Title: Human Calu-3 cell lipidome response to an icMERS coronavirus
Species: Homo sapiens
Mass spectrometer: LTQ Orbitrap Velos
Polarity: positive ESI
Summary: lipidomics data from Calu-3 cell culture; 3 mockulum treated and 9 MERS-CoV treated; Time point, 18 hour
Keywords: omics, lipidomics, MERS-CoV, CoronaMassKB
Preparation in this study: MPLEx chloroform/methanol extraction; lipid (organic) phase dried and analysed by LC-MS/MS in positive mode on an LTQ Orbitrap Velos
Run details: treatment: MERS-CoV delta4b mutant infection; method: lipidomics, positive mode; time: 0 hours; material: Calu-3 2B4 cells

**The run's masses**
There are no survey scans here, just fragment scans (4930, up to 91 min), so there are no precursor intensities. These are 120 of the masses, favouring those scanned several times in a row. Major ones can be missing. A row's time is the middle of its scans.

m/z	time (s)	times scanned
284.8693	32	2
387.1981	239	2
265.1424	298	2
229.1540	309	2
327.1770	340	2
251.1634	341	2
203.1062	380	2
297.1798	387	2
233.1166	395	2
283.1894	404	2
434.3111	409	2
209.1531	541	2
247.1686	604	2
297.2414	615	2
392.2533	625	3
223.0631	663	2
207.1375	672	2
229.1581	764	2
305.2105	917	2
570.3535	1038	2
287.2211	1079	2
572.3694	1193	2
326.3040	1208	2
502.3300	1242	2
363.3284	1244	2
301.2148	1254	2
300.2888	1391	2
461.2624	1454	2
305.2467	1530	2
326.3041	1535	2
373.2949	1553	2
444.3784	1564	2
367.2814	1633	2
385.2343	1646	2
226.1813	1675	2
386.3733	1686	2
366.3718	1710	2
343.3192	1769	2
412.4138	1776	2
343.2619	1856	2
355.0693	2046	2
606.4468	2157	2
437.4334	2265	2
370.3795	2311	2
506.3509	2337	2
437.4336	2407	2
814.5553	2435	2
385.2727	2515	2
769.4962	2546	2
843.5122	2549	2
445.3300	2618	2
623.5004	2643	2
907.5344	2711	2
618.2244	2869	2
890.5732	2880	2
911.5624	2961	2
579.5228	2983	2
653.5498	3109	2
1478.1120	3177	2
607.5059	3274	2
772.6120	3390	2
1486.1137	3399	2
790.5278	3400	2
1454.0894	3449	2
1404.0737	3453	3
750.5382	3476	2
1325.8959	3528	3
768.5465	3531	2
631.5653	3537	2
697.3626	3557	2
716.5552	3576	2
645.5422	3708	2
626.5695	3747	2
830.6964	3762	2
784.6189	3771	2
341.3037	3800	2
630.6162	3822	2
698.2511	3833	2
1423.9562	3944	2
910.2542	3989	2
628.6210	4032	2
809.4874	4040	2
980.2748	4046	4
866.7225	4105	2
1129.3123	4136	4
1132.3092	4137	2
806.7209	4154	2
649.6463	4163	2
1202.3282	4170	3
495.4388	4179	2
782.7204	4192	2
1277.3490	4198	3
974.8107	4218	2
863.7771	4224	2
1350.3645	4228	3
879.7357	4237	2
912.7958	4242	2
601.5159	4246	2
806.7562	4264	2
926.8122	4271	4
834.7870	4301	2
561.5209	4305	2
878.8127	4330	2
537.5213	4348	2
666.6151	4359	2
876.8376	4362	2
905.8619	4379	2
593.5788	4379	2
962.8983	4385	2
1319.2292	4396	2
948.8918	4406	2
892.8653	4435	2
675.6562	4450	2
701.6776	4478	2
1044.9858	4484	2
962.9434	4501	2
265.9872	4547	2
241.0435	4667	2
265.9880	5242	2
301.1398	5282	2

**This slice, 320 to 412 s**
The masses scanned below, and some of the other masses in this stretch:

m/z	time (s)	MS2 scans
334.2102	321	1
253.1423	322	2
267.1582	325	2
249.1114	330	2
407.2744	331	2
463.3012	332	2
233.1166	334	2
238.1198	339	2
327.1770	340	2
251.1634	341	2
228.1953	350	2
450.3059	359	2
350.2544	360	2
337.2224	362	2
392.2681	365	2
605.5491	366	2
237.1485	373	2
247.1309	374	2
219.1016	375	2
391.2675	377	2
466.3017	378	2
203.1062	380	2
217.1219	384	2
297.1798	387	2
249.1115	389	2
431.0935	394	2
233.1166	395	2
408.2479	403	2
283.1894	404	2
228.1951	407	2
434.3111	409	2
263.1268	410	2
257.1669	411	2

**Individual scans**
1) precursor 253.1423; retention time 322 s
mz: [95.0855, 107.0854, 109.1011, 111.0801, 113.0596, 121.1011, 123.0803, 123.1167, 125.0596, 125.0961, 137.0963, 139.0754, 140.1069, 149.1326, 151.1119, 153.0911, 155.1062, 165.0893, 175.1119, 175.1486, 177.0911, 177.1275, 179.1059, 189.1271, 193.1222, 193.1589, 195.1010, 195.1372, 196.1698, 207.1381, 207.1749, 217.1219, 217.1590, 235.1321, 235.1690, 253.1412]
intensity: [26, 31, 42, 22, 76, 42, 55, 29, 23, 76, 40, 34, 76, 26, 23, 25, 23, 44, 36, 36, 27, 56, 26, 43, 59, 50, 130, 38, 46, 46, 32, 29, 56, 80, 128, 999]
Neutral losses: H2O to 235.1321, CH2O2 to 207.1381, C2H4O2 to 193.1222, CH2O2 + H2O to 189.1271. Low-mass fragments fit 151.1119 C10H15O+, 149.1326 C11H17+, 137.0963 C9H13O+, 125.0961 C8H13O+, 125.0596 C7H9O2+, 123.1167 C9H15+, 123.0803 C8H11O+, 121.1011 C9H13+, 113.0596 C6H9O2+, 109.1011 C8H13+, 107.0854 C8H11+, 95.0855 C7H11+.

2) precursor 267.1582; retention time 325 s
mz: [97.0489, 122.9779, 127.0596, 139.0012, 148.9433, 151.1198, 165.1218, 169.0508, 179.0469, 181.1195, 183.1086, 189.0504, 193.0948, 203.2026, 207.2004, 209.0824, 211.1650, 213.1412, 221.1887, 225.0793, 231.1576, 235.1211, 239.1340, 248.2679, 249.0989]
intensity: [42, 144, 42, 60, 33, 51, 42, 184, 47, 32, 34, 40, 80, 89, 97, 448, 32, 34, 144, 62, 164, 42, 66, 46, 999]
The ion is C15H23O4+. A better scan would help confirm this. Much of the strong signal is not assigned to this ion.

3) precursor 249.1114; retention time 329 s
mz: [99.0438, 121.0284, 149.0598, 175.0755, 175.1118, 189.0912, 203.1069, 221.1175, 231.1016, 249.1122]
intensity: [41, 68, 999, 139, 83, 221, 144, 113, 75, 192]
The ion is C14H17O4+. Estimated probability 1.00.
Peak formulas, by exact mass: 99.0438 C5H7O2+ | 121.0284 C7H5O2+ | 149.0598 C9H9O2+ | 175.0755 C11H11O2+ | 175.1118 C12H15O+ | 189.0912 C12H13O2+ | 203.1069 C13H15O2+ | 221.1175 C13H17O3+ | 231.1016 C14H15O3+ | 249.1122 precursor

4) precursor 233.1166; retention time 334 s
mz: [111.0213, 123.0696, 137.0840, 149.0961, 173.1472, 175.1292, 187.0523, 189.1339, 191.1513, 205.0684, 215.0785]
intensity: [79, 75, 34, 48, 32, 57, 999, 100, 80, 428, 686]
The ion is C14H17O3+. A better scan would help confirm this. Much of the strong signal is not assigned to this ion.

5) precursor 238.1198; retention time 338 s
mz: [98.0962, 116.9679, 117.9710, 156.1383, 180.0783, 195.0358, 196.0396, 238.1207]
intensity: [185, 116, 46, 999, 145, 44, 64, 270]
Low-mass fragments fit 156.1383 C9H18NO+, 98.0962 C6H12N+. Ranked ion formulas (unconfirmed): C9H21NO4P+, score 0.17.

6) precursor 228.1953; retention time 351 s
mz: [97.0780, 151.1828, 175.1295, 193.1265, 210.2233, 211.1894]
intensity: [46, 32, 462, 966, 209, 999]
The ion is C13H26NO2+. A better scan would help confirm this. Much of the strong signal is not assigned to this ion.

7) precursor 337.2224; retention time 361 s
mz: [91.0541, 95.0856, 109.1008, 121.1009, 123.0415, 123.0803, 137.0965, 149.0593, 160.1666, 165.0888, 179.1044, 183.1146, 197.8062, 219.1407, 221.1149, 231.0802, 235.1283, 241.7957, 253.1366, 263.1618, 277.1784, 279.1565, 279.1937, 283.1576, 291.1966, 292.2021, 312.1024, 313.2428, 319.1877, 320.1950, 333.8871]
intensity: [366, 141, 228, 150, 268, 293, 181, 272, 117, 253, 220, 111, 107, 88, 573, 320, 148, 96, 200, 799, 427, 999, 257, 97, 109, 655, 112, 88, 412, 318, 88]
Formula C17H28N4O3 ([M+H]+), rings plus double bonds: 6. No structure assigned.
Peak formulas, by exact mass: 91.0541 C7H7+ | 95.0856 C7H11+ | 109.1008 C8H13+ | 121.1009 C9H13+ | 123.0803 C8H11O+ | 137.0965 C9H13O+ | 149.0593 C9H9O2+ | 165.0888 C8H11N3O+• | 179.1044 C9H13N3O+• | 221.1149 C11H15N3O2+• | 263.1618 C14H21N3O2+• | 277.1784 C15H23N3O2+• | 279.1565 C14H21N3O3+• | 279.1937 C15H25N3O2+• | 292.2021 C16H26N3O2+ | 319.1877 C17H25N3O3+•

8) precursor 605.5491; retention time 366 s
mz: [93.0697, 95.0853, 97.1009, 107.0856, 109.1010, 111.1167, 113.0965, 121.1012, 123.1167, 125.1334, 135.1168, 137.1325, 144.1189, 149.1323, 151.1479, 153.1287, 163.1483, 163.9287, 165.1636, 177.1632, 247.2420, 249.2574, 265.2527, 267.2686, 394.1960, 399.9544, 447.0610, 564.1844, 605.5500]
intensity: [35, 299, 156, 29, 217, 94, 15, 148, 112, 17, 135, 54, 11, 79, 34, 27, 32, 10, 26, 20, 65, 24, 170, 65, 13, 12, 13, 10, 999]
The ion is C39H73O4+. Estimated probability 1.00. Class: Glycerolipids.
Peak formulas, by exact mass: 93.0697 C7H9+ | 95.0853 C7H11+ | 97.1009 C7H13+ | 107.0856 C8H11+ | 109.1010 C8H13+ | 111.1167 C8H15+ | 113.0965 C7H13O+ | 121.1012 C9H13+ | 123.1167 C9H15+ | 125.1334 C9H17+ | 135.1168 C10H15+ | 137.1325 C10H17+ | 149.1323 C11H17+ | 151.1479 C11H19+ | 163.1483 C12H19+ | 165.1636 C12H21+ | 177.1632 C13H21+ | 247.2420 C18H31+ | 249.2574 C18H33+ | 265.2527 C18H33O+ | 267.2686 C18H35O+ | 605.5500 precursor

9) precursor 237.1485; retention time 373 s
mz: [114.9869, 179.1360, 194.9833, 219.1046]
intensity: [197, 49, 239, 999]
The ion is C14H21O3+. A better scan would help confirm this. Much of the strong signal is not assigned to this ion.

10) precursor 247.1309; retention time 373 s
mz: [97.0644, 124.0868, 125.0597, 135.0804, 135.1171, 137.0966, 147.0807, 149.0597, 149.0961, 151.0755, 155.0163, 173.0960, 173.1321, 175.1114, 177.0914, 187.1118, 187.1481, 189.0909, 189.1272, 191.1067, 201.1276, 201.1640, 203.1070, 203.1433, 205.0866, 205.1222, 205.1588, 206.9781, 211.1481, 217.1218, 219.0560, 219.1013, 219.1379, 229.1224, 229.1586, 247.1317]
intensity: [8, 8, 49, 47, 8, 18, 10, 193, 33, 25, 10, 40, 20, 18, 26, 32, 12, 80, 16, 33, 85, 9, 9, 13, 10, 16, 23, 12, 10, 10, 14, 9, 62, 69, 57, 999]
Tentative composition C15H19O3+. Estimated probability 0.89.
Peak formulas, by exact mass: 97.0644 C6H9O+ | 125.0597 C7H9O2+ | 135.0804 C9H11O+ | 135.1171 C10H15+ | 137.0966 C9H13O+ | 147.0807 C10H11O+ | 149.0597 C9H9O2+ | 149.0961 C10H13O+ | 151.0755 C9H11O2+ | 173.0960 C12H13O+ | 173.1321 C13H17+ | 175.1114 C12H15O+ | 177.0914 C11H13O2+ | 187.1118 C13H15O+ | 189.0909 C12H13O2+ | 189.1272 C13H17O+ | 191.1067 C12H15O2+ | 201.1276 C14H17O+ | 203.1070 C13H15O2+ | 203.1433 C14H19O+ | 205.0866 C12H13O3+ | 205.1222 C13H17O2+ | 217.1218 C14H17O2+ | 219.1013 C13H15O3+ | 219.1379 C14H19O2+ | 229.1224 C15H17O2+ | 247.1317 precursor

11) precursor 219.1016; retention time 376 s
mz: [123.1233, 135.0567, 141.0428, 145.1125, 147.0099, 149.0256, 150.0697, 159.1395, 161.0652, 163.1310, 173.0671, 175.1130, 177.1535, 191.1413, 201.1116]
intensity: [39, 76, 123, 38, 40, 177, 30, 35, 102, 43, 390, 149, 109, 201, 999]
The ion is C13H15O3+. A better scan would help confirm this. Much of the strong signal is not assigned to this ion.

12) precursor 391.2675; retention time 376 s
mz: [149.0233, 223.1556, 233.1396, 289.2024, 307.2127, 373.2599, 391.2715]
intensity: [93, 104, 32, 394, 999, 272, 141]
Ion C21H35N4O3+, likely [M+H]+ of C21H34N4O3; structure open. Estimated probability 0.93.
Candidates for C21H34N4O3 [M+H]+, with the chance of each: CCCCC(=O)Nc1cc(NC(=O)CCCC)c(NC(=O)CCCC)cc1N (in silico) (0.13) | CC(C)(C)C(=O)Nc1cc(NC(=O)C(C)(C)C)c(NC(=O)C(C)(C)C)cc1N (in silico) (0.05) | not listed (0.82)
Peak formulas, by exact mass: 149.0233 C8H5O3+ | 223.1556 C11H19N4O+ | 289.2024 C16H25N4O+ | 307.2127 C16H27N4O2+ | 373.2599 C21H33N4O2+ | 391.2715 precursor

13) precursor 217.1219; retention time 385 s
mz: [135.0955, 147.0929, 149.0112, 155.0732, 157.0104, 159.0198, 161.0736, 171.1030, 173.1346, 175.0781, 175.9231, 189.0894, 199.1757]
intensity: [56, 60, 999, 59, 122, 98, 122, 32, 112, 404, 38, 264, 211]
The ion is C14H17O2+. A better scan would help confirm this. Much of the strong signal is not assigned to this ion.

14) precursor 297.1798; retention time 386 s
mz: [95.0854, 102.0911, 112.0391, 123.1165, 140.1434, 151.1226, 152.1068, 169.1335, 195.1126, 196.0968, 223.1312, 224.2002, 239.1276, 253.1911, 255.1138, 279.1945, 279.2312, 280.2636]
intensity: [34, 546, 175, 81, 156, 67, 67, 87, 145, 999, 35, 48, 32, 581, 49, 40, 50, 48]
The ion is C15H25N2O4+. Estimated probability 0.98.
Peak formulas, by exact mass: 102.0911 C5H12NO+ | 112.0391 C5H6NO2+ | 123.1165 C9H15+ | 140.1434 C9H18N+ | 151.1226 C9H15N2+ | 152.1068 C9H14NO+ | 169.1335 C9H17N2O+ | 195.1126 C10H15N2O2+ | 196.0968 C10H14NO3+ | 253.1911 C14H25N2O2+

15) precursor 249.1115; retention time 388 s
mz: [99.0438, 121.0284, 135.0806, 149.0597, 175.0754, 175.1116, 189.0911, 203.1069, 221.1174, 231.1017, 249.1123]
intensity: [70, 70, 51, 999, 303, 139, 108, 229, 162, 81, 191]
The ion is C14H17O4+. Estimated probability 1.00.
Peak formulas, by exact mass: 99.0438 C5H7O2+ | 121.0284 C7H5O2+ | 135.0806 C9H11O+ | 149.0597 C9H9O2+ | 175.0754 C11H11O2+ | 175.1116 C12H15O+ | 189.0911 C12H13O2+ | 203.1069 C13H15O2+ | 221.1174 C13H17O3+ | 231.1017 C14H15O3+ | 249.1123 precursor

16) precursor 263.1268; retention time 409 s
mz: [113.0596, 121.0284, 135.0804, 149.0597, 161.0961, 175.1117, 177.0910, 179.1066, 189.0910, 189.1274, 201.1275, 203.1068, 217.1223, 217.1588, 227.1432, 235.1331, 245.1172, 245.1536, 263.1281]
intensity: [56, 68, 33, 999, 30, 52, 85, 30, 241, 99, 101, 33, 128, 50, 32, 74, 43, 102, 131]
The ion is C15H19O4+. Estimated probability 1.00.
Peak formulas, by exact mass: 113.0596 C6H9O2+ | 121.0284 C7H5O2+ | 149.0597 C9H9O2+ | 175.1117 C12H15O+ | 177.0910 C11H13O2+ | 189.0910 C12H13O2+ | 189.1274 C13H17O+ | 201.1275 C14H17O+ | 217.1223 C14H17O2+ | 235.1331 C14H19O3+ | 245.1172 C15H17O3+ | 263.1281 precursor

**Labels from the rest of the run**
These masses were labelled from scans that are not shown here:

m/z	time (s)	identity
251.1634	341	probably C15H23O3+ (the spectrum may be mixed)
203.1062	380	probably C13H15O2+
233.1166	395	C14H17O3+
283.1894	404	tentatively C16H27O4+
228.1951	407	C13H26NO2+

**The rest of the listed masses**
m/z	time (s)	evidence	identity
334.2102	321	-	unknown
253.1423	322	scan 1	unknown
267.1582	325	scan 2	probably C15H23O4+ (the spectrum may be mixed)
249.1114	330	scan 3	C14H17O4+
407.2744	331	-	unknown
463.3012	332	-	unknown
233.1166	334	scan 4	probably C14H17O3+ (the spectrum may be mixed)
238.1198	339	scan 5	unknown
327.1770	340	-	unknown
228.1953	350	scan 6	probably C13H26NO2+ (the spectrum may be mixed)
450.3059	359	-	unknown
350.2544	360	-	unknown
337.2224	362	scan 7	probably C17H28N4O3 [M+H]+
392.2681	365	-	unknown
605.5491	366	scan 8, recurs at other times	C39H73O4+ (perhaps background, or a peak's tail)
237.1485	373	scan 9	probably C14H21O3+ (the spectrum may be mixed)
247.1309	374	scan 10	tentatively C15H19O3+
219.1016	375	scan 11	probably C13H15O3+ (the spectrum may be mixed)
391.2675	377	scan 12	probably C21H34N4O3 [M+H]+
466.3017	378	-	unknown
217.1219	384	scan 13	probably C14H17O2+ (the spectrum may be mixed)
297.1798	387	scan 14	C15H25N2O4+
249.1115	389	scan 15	C14H17O4+
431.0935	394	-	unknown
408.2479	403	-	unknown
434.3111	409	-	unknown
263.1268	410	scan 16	C15H19O4+
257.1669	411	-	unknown